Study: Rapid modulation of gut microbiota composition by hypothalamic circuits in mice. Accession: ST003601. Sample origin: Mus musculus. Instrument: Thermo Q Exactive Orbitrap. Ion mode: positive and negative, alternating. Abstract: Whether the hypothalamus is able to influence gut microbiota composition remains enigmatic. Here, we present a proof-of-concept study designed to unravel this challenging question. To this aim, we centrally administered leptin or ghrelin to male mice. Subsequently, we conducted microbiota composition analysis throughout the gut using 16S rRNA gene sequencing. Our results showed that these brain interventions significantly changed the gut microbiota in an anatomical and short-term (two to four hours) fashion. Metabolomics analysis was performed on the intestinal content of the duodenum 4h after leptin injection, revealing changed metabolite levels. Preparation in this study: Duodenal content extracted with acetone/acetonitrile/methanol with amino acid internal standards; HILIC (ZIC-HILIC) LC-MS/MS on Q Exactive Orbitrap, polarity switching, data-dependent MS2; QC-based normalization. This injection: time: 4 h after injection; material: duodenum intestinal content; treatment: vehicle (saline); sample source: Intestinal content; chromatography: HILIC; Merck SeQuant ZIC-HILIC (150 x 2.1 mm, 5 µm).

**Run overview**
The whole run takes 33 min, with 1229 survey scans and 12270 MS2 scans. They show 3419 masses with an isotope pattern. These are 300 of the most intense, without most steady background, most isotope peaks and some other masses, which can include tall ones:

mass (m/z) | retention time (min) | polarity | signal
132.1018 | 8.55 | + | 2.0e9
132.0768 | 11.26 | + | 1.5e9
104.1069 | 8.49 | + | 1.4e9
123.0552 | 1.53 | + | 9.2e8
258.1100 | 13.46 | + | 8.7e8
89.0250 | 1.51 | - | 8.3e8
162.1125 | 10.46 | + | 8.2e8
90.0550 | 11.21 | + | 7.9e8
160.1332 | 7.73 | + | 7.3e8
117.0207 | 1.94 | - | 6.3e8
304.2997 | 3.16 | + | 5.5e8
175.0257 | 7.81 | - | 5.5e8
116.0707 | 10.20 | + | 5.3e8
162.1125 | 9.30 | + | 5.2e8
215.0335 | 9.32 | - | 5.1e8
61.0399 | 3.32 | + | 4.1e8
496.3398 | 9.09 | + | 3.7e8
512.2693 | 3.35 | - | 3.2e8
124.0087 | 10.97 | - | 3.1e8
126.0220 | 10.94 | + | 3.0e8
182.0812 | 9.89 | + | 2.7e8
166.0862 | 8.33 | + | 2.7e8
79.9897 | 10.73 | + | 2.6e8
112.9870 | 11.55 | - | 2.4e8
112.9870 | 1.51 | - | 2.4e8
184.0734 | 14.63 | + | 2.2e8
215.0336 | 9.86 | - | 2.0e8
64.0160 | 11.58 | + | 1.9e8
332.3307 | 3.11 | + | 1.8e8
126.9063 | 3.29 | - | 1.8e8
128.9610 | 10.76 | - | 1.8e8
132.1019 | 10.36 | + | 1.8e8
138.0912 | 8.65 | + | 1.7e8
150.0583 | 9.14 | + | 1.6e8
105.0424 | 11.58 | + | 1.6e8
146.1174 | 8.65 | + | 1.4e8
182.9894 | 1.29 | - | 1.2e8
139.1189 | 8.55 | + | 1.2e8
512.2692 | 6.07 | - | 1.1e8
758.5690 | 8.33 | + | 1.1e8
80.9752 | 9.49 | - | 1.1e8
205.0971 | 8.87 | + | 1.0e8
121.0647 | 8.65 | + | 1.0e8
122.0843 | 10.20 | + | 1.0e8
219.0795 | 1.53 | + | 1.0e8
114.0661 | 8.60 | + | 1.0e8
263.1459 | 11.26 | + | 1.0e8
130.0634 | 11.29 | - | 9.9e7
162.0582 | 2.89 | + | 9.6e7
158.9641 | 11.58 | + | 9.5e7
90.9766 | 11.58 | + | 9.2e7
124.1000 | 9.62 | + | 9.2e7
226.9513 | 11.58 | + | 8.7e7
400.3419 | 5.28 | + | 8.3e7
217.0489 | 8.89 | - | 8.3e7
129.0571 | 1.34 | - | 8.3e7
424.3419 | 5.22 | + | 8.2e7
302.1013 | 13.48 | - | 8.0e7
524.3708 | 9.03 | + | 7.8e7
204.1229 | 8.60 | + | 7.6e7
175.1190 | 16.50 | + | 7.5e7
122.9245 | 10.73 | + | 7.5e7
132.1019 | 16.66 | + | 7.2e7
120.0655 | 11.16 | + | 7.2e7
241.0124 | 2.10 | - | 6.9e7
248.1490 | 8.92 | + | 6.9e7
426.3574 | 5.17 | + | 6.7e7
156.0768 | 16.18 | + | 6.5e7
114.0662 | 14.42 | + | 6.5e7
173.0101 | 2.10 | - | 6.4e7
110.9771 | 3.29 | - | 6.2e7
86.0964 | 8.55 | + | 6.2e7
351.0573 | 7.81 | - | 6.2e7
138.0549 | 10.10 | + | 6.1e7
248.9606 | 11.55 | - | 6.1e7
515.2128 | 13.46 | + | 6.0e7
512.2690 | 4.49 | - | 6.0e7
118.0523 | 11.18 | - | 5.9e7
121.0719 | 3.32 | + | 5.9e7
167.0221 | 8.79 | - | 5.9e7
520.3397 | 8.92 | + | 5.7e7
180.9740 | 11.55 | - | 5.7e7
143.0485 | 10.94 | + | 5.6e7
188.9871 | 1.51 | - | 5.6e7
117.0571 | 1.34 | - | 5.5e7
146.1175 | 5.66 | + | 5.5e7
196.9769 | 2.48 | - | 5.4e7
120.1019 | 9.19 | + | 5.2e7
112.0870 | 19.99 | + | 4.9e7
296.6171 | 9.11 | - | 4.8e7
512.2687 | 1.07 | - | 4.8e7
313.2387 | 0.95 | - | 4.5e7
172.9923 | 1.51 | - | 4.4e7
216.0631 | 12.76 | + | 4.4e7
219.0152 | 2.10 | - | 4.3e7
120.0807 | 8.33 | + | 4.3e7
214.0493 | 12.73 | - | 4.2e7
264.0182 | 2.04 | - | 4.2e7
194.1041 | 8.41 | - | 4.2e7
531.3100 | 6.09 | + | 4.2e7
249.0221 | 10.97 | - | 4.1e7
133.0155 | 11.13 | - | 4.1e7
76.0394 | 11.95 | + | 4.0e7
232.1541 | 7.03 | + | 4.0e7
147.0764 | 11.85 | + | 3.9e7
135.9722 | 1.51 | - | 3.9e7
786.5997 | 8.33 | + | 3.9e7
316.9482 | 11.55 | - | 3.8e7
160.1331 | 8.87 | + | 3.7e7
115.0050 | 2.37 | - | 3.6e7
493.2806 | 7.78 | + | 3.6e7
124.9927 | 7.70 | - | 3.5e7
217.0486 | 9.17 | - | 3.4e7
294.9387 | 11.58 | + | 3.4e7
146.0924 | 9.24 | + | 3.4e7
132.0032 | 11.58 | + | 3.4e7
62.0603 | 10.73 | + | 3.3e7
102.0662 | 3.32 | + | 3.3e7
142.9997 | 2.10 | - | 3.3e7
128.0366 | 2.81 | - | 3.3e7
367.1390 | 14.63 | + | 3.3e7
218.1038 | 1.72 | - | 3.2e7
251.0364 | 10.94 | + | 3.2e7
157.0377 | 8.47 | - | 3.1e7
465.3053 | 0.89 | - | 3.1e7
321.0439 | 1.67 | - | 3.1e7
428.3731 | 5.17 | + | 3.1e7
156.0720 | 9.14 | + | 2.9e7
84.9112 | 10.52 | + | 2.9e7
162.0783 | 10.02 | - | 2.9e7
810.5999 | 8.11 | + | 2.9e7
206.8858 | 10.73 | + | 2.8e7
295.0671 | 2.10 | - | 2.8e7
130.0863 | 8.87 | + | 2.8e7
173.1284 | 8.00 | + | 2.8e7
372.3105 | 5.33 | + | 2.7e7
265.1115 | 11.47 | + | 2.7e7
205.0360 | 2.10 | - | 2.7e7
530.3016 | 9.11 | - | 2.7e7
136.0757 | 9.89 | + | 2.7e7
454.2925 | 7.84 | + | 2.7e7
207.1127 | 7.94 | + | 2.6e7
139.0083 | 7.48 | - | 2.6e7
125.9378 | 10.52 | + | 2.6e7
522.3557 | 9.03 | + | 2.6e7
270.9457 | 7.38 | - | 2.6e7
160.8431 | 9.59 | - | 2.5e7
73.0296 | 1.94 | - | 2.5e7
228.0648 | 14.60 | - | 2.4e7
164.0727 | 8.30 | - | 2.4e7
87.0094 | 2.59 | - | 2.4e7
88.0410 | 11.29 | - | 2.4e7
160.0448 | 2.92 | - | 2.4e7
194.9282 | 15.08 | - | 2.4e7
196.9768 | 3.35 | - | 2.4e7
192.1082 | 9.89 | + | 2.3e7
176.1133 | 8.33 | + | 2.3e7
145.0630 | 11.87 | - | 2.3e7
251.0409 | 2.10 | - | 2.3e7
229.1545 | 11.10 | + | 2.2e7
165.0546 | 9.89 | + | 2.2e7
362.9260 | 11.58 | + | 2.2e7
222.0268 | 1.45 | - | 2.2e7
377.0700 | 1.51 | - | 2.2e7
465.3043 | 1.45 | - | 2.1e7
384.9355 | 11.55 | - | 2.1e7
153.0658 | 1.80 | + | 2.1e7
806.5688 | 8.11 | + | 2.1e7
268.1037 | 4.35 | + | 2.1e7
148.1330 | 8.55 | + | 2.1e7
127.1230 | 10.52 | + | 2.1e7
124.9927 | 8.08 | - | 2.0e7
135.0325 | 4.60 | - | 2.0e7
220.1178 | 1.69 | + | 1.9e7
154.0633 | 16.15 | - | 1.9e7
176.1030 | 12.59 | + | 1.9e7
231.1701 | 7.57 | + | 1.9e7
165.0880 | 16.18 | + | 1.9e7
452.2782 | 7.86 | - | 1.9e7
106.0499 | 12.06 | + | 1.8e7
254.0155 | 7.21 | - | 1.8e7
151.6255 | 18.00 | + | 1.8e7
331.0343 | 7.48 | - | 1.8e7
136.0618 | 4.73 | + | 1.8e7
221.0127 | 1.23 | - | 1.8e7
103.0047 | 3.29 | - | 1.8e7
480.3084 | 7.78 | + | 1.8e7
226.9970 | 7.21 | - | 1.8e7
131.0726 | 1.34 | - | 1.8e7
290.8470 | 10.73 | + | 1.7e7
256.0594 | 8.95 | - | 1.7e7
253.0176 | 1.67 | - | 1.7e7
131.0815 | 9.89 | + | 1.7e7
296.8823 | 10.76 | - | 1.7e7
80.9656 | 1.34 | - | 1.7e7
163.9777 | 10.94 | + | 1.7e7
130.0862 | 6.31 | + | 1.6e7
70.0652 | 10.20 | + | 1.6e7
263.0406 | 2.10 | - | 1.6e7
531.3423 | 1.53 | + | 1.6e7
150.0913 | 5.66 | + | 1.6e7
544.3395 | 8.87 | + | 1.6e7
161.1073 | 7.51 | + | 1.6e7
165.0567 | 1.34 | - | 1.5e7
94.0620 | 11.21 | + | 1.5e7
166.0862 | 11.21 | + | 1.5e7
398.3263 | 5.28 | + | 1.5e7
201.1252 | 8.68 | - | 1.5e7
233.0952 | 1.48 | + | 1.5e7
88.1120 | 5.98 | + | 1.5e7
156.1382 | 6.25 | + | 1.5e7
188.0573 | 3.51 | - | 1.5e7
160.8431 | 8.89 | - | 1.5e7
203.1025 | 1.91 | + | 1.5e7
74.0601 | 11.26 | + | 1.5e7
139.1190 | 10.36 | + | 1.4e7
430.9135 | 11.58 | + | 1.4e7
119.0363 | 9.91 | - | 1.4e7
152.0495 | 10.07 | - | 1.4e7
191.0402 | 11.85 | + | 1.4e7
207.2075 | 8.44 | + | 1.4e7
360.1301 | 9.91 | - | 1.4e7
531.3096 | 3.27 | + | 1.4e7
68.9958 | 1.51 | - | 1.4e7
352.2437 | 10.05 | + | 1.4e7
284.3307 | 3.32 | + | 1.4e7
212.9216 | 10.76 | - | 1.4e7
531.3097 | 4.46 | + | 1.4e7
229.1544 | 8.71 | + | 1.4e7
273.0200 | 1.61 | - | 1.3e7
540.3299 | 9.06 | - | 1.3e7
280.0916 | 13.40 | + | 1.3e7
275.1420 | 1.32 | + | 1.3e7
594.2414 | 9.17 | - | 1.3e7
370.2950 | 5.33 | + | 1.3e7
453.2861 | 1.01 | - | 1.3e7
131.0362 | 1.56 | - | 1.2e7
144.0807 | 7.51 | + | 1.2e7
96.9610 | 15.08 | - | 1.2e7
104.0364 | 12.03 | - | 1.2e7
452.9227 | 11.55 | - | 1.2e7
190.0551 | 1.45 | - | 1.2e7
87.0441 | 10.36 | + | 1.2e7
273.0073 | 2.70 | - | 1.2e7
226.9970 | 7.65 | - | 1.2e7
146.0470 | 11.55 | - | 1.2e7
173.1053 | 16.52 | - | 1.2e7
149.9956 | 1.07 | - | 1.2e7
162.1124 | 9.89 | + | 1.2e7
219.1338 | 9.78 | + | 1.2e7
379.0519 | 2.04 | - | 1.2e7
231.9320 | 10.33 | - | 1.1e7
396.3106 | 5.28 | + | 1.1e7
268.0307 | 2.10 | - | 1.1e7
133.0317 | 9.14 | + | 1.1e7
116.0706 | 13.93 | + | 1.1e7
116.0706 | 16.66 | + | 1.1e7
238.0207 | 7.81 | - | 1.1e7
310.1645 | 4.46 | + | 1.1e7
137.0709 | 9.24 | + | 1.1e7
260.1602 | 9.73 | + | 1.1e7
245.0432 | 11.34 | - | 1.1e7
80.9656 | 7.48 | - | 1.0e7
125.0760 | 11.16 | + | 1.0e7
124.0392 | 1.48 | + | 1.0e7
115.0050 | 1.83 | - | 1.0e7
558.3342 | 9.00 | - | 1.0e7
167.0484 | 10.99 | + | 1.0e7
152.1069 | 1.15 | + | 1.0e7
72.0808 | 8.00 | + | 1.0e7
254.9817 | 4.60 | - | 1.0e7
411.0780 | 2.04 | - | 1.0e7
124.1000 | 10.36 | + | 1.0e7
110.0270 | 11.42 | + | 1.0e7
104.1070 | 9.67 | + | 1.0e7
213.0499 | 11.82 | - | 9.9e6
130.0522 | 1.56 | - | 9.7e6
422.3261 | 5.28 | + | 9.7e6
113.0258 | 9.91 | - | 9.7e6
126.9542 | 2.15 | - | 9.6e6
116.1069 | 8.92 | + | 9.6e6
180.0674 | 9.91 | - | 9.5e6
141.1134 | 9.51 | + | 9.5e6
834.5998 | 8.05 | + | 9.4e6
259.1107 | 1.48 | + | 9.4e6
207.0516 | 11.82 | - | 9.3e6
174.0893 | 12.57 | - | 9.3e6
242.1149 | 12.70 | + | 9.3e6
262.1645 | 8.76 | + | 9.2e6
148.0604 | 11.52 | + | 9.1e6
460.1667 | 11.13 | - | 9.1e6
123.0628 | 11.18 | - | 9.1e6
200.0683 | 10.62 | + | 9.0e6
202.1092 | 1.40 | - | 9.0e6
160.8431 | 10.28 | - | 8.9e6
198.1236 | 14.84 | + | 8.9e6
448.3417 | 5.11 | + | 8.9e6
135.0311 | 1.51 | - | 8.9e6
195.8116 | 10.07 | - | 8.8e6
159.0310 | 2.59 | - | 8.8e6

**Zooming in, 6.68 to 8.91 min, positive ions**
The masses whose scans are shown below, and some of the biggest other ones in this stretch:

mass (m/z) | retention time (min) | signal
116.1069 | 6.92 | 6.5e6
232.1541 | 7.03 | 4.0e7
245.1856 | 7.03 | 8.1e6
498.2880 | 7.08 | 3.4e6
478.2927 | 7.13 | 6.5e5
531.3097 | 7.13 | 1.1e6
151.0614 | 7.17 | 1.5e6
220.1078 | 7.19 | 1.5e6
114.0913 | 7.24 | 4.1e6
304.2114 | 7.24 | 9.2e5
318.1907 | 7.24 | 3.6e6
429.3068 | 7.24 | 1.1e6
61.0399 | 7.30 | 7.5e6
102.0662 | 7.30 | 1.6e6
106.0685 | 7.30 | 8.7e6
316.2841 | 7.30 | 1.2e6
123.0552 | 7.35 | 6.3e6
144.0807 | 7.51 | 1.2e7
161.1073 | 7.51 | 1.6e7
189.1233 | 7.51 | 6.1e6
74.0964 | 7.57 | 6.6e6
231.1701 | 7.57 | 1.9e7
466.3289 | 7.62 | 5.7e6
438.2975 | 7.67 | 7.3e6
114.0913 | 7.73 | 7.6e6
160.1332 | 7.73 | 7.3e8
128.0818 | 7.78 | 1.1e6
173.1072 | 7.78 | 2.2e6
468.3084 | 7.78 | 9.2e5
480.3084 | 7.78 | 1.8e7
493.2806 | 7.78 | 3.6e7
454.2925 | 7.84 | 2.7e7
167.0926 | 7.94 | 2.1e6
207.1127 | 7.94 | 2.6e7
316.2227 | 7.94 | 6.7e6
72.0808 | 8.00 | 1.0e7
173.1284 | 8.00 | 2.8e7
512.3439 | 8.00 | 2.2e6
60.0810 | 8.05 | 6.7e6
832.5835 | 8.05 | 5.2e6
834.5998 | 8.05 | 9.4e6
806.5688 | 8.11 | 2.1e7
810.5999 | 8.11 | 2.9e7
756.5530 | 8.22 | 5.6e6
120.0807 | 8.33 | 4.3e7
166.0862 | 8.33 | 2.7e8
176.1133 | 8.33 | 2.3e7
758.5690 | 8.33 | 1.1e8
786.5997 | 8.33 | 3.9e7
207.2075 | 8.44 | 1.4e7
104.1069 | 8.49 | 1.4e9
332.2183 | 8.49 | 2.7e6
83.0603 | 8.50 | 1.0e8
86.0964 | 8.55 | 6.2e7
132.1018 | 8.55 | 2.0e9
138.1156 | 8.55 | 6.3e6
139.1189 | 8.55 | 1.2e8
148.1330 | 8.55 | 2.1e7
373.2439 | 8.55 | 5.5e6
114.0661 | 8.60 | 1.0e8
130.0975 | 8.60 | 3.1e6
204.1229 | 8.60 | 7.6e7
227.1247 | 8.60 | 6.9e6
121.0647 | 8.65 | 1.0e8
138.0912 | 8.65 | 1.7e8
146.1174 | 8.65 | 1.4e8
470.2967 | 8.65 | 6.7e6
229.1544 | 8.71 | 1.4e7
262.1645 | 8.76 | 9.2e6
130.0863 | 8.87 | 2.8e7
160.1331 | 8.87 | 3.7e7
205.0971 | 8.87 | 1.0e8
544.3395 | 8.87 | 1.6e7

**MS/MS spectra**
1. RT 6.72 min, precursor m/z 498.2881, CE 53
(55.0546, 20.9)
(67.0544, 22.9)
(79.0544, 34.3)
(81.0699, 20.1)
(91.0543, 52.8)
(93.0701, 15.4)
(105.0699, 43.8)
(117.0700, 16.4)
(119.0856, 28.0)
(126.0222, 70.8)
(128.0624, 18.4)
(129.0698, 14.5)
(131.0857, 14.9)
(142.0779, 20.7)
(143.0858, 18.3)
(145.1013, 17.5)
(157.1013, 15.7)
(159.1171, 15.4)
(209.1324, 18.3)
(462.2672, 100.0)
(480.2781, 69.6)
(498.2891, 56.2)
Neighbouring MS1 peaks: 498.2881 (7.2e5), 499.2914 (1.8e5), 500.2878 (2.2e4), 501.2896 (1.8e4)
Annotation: Ion formula C26H44NO6S+; adduct and structure open. Likely class: Steroids and steroid derivatives.
Peak assignments: 498.2891: precursor; 480.2781: C26H42NO5S+ (loss of H2O); 462.2672: C26H40NO4S+ (loss of 2 H2O); 209.1324: C16H17+; 159.1171: C12H15+; 157.1013: C12H13+; 145.1013: C11H13+; 143.0858: C11H11+; 142.0779: C11H10+•; 131.0857: C10H11+; 129.0698: C10H9+; 128.0624: C10H8+•; 126.0222: C2H8NO3S+; 119.0856: C9H11+; 117.0700: C9H9+; 105.0699: C8H9+; 93.0701: C7H9+; 91.0543: C7H7+; 81.0699: C6H9+; 79.0544: C6H7+; 67.0544: C5H7+; 55.0546: C4H7+

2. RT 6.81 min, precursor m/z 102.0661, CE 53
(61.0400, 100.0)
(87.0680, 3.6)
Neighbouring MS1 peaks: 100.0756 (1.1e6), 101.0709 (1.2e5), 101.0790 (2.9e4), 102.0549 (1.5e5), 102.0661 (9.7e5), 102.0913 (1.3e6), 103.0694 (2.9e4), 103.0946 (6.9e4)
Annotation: Ion formula C3H8N3O+; adduct and structure open.

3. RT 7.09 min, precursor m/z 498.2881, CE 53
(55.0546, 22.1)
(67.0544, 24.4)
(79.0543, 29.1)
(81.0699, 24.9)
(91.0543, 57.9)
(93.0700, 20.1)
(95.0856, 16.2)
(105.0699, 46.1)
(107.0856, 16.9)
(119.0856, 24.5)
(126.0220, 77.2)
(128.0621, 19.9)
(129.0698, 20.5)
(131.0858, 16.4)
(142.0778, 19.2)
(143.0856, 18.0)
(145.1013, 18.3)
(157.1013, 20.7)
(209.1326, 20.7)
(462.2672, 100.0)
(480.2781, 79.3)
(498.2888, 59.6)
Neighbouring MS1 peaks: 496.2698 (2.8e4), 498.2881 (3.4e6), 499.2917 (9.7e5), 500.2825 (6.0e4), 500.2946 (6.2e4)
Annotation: Ion formula C26H44NO6S+; adduct and structure open. Likely class: Steroids and steroid derivatives.
Peak assignments: 498.2888: precursor; 480.2781: C26H42NO5S+ (loss of H2O); 462.2672: C26H40NO4S+ (loss of 2 H2O); 209.1326: C16H17+; 157.1013: C12H13+; 145.1013: C11H13+; 143.0856: C11H11+; 142.0778: C11H10+•; 131.0858: C10H11+; 129.0698: C10H9+; 128.0621: C10H8+•; 126.0220: C2H8NO3S+; 119.0856: C9H11+; 107.0856: C8H11+; 105.0699: C8H9+; 95.0856: C7H11+; 93.0700: C7H9+; 91.0543: C7H7+; 81.0699: C6H9+; 79.0543: C6H7+; 67.0544: C5H7+; 55.0546: C4H7+

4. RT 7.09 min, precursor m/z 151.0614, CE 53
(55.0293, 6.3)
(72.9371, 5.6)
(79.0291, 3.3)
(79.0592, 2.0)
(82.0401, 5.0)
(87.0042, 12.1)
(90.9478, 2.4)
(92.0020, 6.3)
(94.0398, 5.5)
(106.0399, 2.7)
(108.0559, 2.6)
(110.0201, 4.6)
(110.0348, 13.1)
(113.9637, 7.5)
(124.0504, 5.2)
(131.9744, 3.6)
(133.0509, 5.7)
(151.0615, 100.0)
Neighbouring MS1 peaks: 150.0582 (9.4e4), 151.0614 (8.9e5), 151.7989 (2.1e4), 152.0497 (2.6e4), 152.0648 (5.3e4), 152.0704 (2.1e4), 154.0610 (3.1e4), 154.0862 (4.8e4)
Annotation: Ion formula C6H7N4O+; adduct and structure open. Likely class: Imidazopyrimidines.
Peak assignments: 151.0615: precursor; 133.0509: C6H5N4+ (loss of H2O); 124.0504: C5H6N3O+ (loss of HCN); 110.0348: C4H4N3O+ (loss of C2H3N); 108.0559: C5H6N3+ (loss of HNCO); 106.0399: C5H4N3+ (loss of CH3NO); 94.0398: C4H4N3+ (loss of C2H3NO); 82.0401: C3H4N3+ (loss of C3H3NO); 79.0291: C4H3N2+ (loss of C2H4N2O); 55.0293: C2H3N2+ (loss of C4H4N2O)

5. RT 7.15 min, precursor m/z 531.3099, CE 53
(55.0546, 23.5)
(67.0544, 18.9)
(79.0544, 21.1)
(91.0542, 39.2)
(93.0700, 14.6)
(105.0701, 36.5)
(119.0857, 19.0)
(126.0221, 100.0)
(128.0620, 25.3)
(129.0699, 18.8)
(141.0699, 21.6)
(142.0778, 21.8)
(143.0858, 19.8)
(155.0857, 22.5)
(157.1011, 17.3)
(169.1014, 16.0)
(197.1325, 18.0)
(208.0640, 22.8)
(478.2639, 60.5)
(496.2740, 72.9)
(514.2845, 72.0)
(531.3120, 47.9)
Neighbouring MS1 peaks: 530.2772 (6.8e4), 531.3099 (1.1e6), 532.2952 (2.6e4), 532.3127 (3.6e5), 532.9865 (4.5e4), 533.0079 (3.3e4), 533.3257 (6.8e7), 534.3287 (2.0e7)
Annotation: C26H47N2O7S+; most likely C26H43NO7S as [M+NH4]+. No structure assigned. Likely class: Steroids and steroid derivatives.
Possible structures for C26H43NO7S [M+NH4]+ (probability): 7-oxo-taurodeoxycholate, CC(CCC(=O)NCCS(=O)(=O)O)C1CCC2C3C(=O)CC4CC(O)CCC4(C)C3CC(O)C12C, p=0.17; CC(CCC(=O)NCCS(=O)(=O)O)C1CCC2C3C(=O)C(O)C4CC(O)CCC4(C)C3CCC12C (in silico), p=0.09; none of these, p=0.74
Peak assignments: 531.3120: precursor; 514.2845: C26H44NO7S+ (loss of NH3); 496.2740: C26H42NO6S+ (loss of H2O + NH3); 478.2639: C26H40NO5S+ (loss of 2 H2O + NH3); 208.0640: C7H14NO4S+; 197.1325: C15H17+; 169.1014: C13H13+; 157.1011: C12H13+; 155.0857: C12H11+; 143.0858: C11H11+; 142.0778: C11H10+•; 141.0699: C11H9+; 129.0699: C10H9+; 128.0620: C10H8+•; 126.0221: C2H8NO3S+; 119.0857: C9H11+; 105.0701: C8H9+; 93.0700: C7H9+; 91.0542: C7H7+; 79.0544: C6H7+; 67.0544: C5H7+; 55.0546: C4H7+

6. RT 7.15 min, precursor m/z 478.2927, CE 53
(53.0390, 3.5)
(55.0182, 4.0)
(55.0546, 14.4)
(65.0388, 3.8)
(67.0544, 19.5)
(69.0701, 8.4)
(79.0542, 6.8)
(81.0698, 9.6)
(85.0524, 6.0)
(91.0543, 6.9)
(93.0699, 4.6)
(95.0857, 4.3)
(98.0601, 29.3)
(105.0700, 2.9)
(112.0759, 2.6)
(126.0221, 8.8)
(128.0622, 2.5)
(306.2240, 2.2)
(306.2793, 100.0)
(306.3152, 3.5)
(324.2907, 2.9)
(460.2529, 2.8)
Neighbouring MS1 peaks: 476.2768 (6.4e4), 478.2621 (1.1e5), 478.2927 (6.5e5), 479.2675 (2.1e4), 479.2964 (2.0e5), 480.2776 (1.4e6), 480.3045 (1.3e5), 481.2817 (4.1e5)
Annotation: [M+H]+ of C23H44NO7P; probably GP-NAE 18:2, CCCCCC=CCC=CCCCCCCCC(=O)NCCOP(=O)(O)OCC(O)CO or a near isomer. Likely class: Glycerophospholipids.
Peak assignments: 306.2793: C20H36NO+; 98.0601: C5H8NO+; 95.0857: C7H11+; 93.0699: C7H9+; 91.0543: C7H7+; 81.0698: C6H9+; 79.0542: C6H7+; 69.0701: C5H9+; 67.0544: C5H7+; 55.0546: C4H7+

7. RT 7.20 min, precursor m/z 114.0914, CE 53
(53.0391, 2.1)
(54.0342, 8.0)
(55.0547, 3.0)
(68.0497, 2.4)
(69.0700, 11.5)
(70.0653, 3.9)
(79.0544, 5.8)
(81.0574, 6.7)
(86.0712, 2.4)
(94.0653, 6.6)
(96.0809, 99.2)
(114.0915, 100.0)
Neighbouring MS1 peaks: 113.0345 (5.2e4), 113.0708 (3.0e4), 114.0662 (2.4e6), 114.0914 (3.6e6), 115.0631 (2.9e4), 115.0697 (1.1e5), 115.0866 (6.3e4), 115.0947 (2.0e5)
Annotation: C6H12NO+; most likely C6H11NO as [M+H]+. No structure assigned.
Possible structures for C6H11NO [M+H]+ (probability): 2-Acetylpyrrolidine, CC(=O)C1CCCN1, p=0.22; 2-[[(1E)-buta-1,3-dienyl]amino]ethanol, C=CC=CNCCO, p=0.16; none of these, p=0.62
Peak assignments: 114.0915: precursor; 96.0809: C6H10N+ (loss of H2O); 79.0544: C6H7+ (loss of H2O + NH3); 69.0700: C5H9+ (loss of CH3NO); 54.0342: C3H4N+ (loss of C3H8O)

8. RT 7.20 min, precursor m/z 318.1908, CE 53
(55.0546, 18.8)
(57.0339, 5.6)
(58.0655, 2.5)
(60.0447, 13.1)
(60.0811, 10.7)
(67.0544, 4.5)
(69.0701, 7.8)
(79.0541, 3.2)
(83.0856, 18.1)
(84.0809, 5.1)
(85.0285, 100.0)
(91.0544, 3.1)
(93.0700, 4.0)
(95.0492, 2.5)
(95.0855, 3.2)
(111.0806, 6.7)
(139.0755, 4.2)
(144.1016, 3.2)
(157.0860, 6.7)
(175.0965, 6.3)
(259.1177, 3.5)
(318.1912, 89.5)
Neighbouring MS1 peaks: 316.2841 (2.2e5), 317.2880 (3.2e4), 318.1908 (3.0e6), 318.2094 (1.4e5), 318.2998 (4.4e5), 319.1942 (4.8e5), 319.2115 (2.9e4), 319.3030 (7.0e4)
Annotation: Lipid: CAR 8:1;O2 (C15H27NO6, [M+H]+). The places of the oxygens and of any double bond are not determined.
Peak assignments: 318.1912: precursor; 175.0965: C8H15O4+; 157.0860: C8H13O3+; 139.0755: C8H11O2+; 111.0806: C7H11O+; 93.0700: C7H9+; 85.0285: C4H5O2+; 84.0809: C5H10N+; 83.0856: C6H11+; 69.0701: C5H9+; 67.0544: C5H7+; 60.0811: C3H10N+; 60.0447: C2H6NO+; 57.0339: C3H5O+; 55.0546: C4H7+

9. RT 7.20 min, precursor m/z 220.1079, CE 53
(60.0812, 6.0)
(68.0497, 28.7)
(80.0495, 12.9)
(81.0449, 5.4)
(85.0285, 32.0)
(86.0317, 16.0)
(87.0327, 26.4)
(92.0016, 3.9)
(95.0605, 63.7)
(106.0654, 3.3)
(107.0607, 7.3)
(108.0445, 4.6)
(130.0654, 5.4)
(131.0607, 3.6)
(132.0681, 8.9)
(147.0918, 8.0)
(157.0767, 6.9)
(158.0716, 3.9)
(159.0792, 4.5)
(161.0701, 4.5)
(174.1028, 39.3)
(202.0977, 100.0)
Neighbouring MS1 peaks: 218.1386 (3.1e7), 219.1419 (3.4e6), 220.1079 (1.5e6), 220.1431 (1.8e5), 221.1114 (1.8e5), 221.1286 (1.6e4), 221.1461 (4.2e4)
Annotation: C11H14N3O2+; most likely C11H13N3O2 as [M+H]+. No structure assigned.
Possible structures for C11H13N3O2 [M+H]+ (probability): O=Cc1ccc(CO)n1CCc1c[nH]cn1 (in silico), p=0.15; 2-(1H-imidazol-5-yl)-4-(1H-pyrrol-3-yl)butanoic acid, O=C(O)C(CCc1cc[nH]c1)c1cnc[nH]1, p=0.03; none of these, p=0.82
Peak assignments: 202.0977: C11H12N3O+ (loss of H2O); 174.1028: C10H12N3+ (loss of CH2O2); 157.0767: C10H9N2+ (loss of CH5NO2); 147.0918: C9H11N2+ (loss of C2H3NO2); 130.0654: C9H8N+ (loss of C2H6N2O2); 108.0445: C6H6NO+; 107.0607: C6H7N2+; 95.0605: C5H7N2+; 85.0285: C4H5O2+; 81.0449: C4H5N2+; 80.0495: C5H6N+; 68.0497: C4H6N+; 60.0812: C3H10N+

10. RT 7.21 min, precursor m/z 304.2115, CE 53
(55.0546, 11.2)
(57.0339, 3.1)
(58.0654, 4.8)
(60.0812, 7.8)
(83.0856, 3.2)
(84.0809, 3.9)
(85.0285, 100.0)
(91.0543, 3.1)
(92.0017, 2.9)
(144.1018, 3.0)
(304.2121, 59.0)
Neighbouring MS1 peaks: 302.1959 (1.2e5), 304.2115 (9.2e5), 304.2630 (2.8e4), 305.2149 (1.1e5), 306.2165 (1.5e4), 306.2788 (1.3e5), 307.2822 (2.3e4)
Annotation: Lipid: CAR 8:0;O (C15H29NO5, [M+H]+).
Peak assignments: 304.2121: precursor; 85.0285: C4H5O2+; 60.0812: C3H10N+; 58.0654: C3H8N+; 55.0546: C4H7+

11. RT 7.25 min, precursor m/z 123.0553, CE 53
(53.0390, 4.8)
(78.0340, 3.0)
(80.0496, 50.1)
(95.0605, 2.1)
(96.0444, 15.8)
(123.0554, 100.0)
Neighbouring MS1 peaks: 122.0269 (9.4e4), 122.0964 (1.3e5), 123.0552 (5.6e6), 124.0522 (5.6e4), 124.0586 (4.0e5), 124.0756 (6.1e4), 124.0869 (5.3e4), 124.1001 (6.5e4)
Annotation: Putatively Nicotinamide (C6H6N2O, [M+H]+): NC(=O)c1cccnc1. Belongs to Organoheterocyclic compounds / Pyridines and derivatives.
Peak assignments: 123.0554: precursor; 96.0444: C5H6NO+ (loss of HCN); 80.0496: C5H6N+ (loss of HNCO); 78.0340: C5H4N+ (loss of CH3NO); 53.0390: C4H5+ (loss of C2H2N2O)

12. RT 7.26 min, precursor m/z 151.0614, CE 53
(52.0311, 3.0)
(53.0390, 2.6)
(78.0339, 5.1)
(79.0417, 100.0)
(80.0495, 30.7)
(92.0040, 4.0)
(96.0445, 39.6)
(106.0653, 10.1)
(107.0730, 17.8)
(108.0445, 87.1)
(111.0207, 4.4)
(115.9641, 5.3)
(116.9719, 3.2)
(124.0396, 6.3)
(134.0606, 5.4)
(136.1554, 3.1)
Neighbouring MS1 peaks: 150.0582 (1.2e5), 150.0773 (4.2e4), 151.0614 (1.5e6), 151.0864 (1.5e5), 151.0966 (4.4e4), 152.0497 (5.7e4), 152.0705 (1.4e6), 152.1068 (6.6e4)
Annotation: C6H7N4O+; most likely C6H6N4O as [M+H]+. No structure assigned.
Possible structures for C6H6N4O [M+H]+ (probability): [N-]=[N+]=NC(O)c1ccccn1 (in silico), p=0.14; azido(pyridin-3-yl)methanol, [N-]=[N+]=NC(O)c1cccnc1, p=0.13; none of these, p=0.73
Peak assignments: 96.0445: C5H6NO+ (loss of CHN3); 80.0495: C5H6N+ (loss of CHN3O); 79.0417: C5H5N+•; 78.0339: C5H4N+ (loss of CH3N3O)

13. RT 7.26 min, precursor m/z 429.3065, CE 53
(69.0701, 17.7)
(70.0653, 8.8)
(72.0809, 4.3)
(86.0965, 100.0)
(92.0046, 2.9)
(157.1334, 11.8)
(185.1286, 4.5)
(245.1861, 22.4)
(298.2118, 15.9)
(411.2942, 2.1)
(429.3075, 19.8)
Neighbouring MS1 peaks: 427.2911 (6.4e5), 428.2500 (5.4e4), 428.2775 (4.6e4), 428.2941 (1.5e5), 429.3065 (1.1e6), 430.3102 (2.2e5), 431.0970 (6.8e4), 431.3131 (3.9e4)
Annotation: C21H41N4O5+; most likely C21H40N4O5 as [M+H]+. No structure assigned. Likely class: Polypeptides.
Peak assignments: 429.3075: precursor; 245.1861: C12H25N2O3+; 185.1286: C9H17N2O2+; 157.1334: C8H17N2O+; 86.0965: C5H12N+; 72.0809: C4H10N+; 70.0653: C4H8N+; 69.0701: C5H9+

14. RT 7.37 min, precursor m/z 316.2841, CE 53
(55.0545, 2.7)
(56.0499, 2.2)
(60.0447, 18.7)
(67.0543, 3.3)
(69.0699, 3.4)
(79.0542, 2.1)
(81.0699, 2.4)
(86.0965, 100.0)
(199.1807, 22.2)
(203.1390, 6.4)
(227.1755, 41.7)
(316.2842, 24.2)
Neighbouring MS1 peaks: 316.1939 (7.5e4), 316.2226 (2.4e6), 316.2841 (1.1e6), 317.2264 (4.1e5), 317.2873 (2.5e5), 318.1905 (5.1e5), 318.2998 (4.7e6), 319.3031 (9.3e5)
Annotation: Fragments with one fitting formula: 86.0965 C5H12N+, 60.0447 C2H6NO+. Commonly read as 86.0965 (leucine or isoleucine immonium), though other structures fit. The spectrum may be mixed.

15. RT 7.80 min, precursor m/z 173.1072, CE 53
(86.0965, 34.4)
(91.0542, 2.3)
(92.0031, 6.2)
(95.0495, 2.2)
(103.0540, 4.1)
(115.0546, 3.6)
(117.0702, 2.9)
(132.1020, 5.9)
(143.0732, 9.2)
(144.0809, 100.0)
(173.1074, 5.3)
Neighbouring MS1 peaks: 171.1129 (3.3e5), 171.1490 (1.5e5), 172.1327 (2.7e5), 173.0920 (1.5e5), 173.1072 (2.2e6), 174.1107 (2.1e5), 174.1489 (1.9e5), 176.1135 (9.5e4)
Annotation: Ion formula C11H13N2+; adduct and structure open. Likely class: Indoles and derivatives.
Peak assignments: 173.1074: precursor; 144.0809: C10H10N+ (loss of CH3N); 103.0540: C8H7+ (loss of C3H6N2)

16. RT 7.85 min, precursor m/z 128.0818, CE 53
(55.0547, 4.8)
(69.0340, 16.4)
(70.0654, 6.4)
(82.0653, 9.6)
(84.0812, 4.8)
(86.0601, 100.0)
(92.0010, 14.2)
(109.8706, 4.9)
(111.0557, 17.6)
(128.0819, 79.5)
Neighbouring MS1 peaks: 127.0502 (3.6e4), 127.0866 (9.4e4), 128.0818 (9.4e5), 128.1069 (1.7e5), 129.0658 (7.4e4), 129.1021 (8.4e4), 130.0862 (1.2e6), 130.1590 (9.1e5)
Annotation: Ion formula C5H10N3O+; adduct and structure open.
Peak assignments: 128.0819: precursor; 111.0557: C5H7N2O+ (loss of NH3); 86.0601: C4H8NO+ (loss of CH2N2); 70.0654: C4H8N+ (loss of CH2N2O); 69.0340: C4H5O+ (loss of CH5N3); 55.0547: C4H7+ (loss of CH3N3O)

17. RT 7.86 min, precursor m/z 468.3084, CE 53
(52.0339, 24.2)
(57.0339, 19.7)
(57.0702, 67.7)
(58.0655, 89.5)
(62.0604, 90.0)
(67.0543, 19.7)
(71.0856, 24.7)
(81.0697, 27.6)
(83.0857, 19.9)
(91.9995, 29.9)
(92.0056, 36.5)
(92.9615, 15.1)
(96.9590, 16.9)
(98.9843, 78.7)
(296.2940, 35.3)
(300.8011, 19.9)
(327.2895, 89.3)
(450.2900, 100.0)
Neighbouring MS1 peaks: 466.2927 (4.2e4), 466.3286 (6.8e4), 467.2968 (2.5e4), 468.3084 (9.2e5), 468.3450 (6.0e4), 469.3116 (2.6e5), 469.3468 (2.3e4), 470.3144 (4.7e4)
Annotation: Level 3: LPE 17:0 | C22H46NO7P | [M+H]+. Branching and the place of the chain on the backbone are not determined.
Peak assignments: 327.2895: C20H39O3+; 98.9843: H4O4P+; 83.0857: C6H11+; 81.0697: C6H9+; 71.0856: C5H11+; 67.0543: C5H7+; 62.0604: C2H8NO+; 58.0655: C3H8N+; 57.0702: C4H9+; 57.0339: C3H5O+

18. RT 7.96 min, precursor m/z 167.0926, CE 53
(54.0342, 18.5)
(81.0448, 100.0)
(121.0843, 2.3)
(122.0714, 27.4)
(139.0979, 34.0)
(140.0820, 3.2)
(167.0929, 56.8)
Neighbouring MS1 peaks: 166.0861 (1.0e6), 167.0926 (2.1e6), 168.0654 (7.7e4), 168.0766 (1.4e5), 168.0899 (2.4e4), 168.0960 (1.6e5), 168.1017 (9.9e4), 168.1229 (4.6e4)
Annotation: Ion formula C7H11N4O+; adduct and structure open.
Peak assignments: 167.0929: precursor; 139.0979: C6H11N4+ (loss of CO); 122.0714: C6H8N3+ (loss of CH3NO); 81.0448: C4H5N2+ (loss of C3H6N2O); 54.0342: C3H4N+

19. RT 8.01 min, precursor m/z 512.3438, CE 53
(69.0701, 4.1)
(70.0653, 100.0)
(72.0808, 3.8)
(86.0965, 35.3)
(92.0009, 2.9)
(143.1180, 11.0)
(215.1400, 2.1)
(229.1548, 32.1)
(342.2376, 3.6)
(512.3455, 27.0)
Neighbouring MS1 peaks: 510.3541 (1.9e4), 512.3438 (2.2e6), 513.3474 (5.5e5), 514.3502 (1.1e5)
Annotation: C25H46N5O6+; most likely C25H45N5O6 as [M+H]+. No structure assigned. Likely class: Polypeptides.
Peak assignments: 512.3455: precursor; 229.1548: C11H21N2O3+; 143.1180: C7H15N2O+; 86.0965: C5H12N+; 70.0653: C4H8N+; 69.0701: C5H9+

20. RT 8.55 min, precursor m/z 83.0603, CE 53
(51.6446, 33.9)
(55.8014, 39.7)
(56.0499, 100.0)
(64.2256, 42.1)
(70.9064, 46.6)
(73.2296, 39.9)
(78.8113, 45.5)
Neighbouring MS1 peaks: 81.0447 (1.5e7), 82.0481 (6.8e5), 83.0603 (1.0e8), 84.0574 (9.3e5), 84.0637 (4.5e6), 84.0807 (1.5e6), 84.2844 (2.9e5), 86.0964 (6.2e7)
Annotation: C4H7N2+; most likely C4H6N2 as [M+H]+. No structure assigned. Some main peaks are unassigned, so the spectrum may be mixed.

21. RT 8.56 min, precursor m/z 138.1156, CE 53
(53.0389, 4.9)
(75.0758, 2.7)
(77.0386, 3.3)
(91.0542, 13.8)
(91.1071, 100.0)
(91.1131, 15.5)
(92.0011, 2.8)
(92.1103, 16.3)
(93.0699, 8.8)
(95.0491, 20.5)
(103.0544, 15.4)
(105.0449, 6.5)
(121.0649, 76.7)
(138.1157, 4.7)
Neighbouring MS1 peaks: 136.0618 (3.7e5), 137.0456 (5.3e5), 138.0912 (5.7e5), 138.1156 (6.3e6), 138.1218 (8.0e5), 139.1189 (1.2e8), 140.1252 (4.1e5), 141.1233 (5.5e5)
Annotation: Fragments with one fitting formula: 93.0699 C7H9+.

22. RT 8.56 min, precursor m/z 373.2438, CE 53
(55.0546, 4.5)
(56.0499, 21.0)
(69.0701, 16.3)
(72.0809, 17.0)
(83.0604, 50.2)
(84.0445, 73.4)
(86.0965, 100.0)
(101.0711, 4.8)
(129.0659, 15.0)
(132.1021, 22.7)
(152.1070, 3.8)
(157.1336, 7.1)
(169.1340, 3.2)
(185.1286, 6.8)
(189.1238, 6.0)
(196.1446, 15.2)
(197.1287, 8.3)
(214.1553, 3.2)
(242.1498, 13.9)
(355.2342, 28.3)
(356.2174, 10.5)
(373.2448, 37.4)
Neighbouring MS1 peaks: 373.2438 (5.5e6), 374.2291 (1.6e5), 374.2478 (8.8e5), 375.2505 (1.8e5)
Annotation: C17H33N4O5+; most likely C17H32N4O5 as [M+H]+. No structure assigned.
Possible structures for C17H32N4O5 [M+H]+ (probability): Gln-Ile-Leu, CCC(C)C(NC(=O)C(N)CCC(N)=O)C(=O)NC(CC(C)C)C(=O)O, p=0.08; Gln-Leu-Ile, CCC(C)C(NC(=O)C(CC(C)C)NC(=O)C(N)CCC(N)=O)C(=O)O, p=0.05; Gln-Leu-Leu, CC(C)CC(NC(=O)C(CC(C)C)NC(=O)C(N)CCC(N)=O)C(=O)O, p=0.05; none of these, p=0.82
Peak assignments: 373.2448: precursor; 356.2174: C17H30N3O5+ (loss of NH3); 355.2342: C17H31N4O4+ (loss of H2O); 242.1498: C11H20N3O3+; 197.1287: C10H17N2O2+; 196.1446: C10H18N3O+; 189.1238: C8H17N2O3+; 185.1286: C9H17N2O2+; 157.1336: C8H17N2O+; 132.1021: C6H14NO2+; 129.0659: C5H9N2O2+; 101.0711: C4H9N2O+; 86.0965: C5H12N+; 84.0445: C4H6NO+; 83.0604: C4H7N2+; 72.0809: C4H10N+; 69.0701: C5H9+; 56.0499: C3H6N+; 55.0546: C4H7+

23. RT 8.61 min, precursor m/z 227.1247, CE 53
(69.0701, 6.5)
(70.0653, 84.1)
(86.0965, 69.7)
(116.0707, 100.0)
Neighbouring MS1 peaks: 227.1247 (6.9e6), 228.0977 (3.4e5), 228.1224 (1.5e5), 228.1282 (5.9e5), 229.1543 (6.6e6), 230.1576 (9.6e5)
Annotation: Ion formula C8H15N6O2+; adduct and structure open. A better scan would help confirm this.
Peak assignments: 116.0707: C5H10NO2+; 86.0965: C5H12N+; 70.0653: C4H8N+

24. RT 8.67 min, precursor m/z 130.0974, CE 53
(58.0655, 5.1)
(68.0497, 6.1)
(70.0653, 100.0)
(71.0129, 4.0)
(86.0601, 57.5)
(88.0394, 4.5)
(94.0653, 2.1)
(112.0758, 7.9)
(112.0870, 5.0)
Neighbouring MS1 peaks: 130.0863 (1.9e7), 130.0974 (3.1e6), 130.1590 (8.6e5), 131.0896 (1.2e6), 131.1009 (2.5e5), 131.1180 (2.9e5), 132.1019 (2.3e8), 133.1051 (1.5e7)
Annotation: Ion formula C5H12N3O+; adduct and structure open.
Peak assignments: 112.0870: C5H10N3+ (loss of H2O); 86.0601: C4H8NO+ (loss of CH4N2); 70.0653: C4H8N+ (loss of CH4N2O); 68.0497: C4H6N+ (loss of CH6N2O); 58.0655: C3H8N+ (loss of C2H4N2O)

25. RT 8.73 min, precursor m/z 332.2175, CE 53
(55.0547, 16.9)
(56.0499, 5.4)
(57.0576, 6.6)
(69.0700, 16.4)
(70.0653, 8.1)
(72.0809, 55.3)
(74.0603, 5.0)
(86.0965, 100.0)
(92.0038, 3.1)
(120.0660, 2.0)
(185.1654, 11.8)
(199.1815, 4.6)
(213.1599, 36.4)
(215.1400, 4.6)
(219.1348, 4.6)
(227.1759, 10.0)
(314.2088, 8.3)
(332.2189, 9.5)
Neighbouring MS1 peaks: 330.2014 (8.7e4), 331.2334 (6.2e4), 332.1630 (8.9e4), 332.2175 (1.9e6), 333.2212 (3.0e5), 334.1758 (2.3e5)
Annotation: C15H30N3O5+; most likely C15H29N3O5 as [M+H]+. No structure assigned. Likely class: Polypeptides.
Possible structures for C15H29N3O5 [M+H]+ (probability): Ile-Ile-Ser, CCC(C)C(N)C(=O)NC(C(=O)NC(CO)C(=O)O)C(C)CC, p=0.09; Ile-Leu-Ser, CCC(C)C(N)C(=O)NC(CC(C)C)C(=O)NC(CO)C(=O)O, p=0.08; Leu-Ile-Ser, CCC(C)C(NC(=O)C(N)CC(C)C)C(=O)NC(CO)C(=O)O, p=0.07; Leu-Leu-Ser, CC(C)CC(N)C(=O)NC(CC(C)C)C(=O)NC(CO)C(=O)O, p=0.05; none of these, p=0.71
Peak assignments: 332.2189: precursor; 227.1759: C12H23N2O2+; 219.1348: C9H19N2O4+; 215.1400: C10H19N2O3+; 213.1599: C11H21N2O2+; 199.1815: C11H23N2O+; 185.1654: C10H21N2O+; 86.0965: C5H12N+; 74.0603: C3H8NO+; 72.0809: C4H10N+; 70.0653: C4H8N+; 69.0700: C5H9+; 56.0499: C3H6N+; 55.0547: C4H7+

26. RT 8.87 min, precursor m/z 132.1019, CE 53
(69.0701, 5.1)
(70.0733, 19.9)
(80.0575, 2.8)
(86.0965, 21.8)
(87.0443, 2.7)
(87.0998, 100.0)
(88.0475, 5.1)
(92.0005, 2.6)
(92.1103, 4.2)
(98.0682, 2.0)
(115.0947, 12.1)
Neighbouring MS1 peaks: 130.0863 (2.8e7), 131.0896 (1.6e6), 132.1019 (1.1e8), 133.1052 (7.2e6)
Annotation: Ion formula C6H14NO2+; adduct and structure open. Possibly formed in the source. Some main peaks are unassigned, so the spectrum may be mixed.

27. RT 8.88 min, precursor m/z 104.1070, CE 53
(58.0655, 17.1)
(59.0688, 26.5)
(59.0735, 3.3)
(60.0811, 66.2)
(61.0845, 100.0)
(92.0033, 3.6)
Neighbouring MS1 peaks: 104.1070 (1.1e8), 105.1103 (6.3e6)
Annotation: Ion formula C5H14NO+; adduct and structure open. Possibly formed in the source. Some main peaks are unassigned, so the spectrum may be mixed.

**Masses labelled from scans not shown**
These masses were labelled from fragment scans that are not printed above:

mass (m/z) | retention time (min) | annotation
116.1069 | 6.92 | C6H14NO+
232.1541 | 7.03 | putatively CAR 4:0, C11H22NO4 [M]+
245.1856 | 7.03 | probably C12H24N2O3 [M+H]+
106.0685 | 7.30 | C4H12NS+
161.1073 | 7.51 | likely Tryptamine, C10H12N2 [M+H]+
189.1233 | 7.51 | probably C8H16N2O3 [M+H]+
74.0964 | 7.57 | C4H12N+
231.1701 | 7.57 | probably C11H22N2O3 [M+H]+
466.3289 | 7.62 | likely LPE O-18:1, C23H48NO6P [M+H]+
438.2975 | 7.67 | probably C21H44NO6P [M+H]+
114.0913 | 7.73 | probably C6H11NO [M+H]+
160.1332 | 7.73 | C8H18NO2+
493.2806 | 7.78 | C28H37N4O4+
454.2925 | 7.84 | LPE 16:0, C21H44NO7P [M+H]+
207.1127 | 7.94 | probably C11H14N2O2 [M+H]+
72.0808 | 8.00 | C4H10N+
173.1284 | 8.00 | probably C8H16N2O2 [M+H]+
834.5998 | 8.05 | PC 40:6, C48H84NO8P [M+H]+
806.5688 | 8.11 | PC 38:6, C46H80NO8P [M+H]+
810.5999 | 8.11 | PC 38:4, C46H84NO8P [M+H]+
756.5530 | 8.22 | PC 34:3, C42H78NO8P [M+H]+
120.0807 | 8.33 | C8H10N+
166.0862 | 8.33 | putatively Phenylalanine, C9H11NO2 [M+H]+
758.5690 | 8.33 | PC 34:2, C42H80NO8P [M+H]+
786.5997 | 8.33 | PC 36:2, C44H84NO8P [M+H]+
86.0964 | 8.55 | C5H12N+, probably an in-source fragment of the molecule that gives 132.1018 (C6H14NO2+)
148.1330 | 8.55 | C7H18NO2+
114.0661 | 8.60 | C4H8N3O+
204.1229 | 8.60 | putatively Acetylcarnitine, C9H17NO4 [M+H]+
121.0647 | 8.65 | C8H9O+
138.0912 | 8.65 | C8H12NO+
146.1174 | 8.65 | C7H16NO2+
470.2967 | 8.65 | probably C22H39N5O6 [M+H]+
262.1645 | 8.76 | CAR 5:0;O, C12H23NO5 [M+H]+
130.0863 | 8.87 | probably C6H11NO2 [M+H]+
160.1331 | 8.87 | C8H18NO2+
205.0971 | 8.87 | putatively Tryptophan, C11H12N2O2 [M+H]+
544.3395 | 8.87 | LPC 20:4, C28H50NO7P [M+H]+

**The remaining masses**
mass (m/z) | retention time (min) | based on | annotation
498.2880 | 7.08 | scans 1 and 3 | C26H44NO6S+
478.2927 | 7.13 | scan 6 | likely GP-NAE 18:2 or an isomer, C23H44NO7P [M+H]+
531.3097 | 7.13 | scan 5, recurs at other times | probably C26H43NO7S [M+NH4]+ (perhaps background, or a peak's tail)
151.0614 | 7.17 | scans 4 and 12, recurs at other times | probably C6H6N4O [M+H]+ (perhaps background, or a peak's tail)
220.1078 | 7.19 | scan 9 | probably C11H13N3O2 [M+H]+
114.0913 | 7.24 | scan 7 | probably C6H11NO [M+H]+
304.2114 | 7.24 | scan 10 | CAR 8:0;O, C15H29NO5 [M+H]+
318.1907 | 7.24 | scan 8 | CAR 8:1;O2, C15H27NO6 [M+H]+
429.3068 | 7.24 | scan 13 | probably C21H40N4O5 [M+H]+
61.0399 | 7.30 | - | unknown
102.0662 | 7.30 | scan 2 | C3H8N3O+
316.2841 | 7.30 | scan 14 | unknown
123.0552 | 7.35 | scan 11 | putatively Nicotinamide, C6H6N2O [M+H]+
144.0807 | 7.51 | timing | probably [M+H-NH3]+ of the molecule that gives 161.1073 (likely Tryptamine)
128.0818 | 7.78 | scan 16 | C5H10N3O+
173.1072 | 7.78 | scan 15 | C11H13N2+
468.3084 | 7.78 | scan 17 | LPE 17:0, C22H46NO7P [M+H]+
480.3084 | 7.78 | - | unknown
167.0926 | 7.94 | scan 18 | C7H11N4O+
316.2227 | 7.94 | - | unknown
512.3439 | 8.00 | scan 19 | probably C25H45N5O6 [M+H]+
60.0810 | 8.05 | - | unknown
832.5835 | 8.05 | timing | probably [M+Na]+ of the molecule that gives 810.5999 (PC 38:4)
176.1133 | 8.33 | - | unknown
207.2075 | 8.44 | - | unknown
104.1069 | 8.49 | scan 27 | probably C5H14NO+ (the spectrum may be mixed)
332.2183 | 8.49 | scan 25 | probably C15H29N3O5 [M+H]+
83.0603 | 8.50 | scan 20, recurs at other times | probably C4H6N2 [M+H]+ (the spectrum may be mixed) (perhaps background, or a peak's tail)
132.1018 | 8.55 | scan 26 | probably C6H14NO2+ (the spectrum may be mixed)
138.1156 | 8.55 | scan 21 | unknown
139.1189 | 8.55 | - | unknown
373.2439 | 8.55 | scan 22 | probably C17H32N4O5 [M+H]+
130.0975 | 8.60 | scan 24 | C5H12N3O+
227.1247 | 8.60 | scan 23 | probably C8H15N6O2+
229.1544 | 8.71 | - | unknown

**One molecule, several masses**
- At 7.51 min, 2 masses probably come from one molecule, likely Tryptamine (C10H12N2): 161.1073 [M+H]+ and 144.0807 [M+H-NH3]+.
- At 8.11 min, 2 masses probably come from one molecule, PC 38:4 (C46H84NO8P): 810.5999 [M+H]+ and 832.5835 [M+Na]+.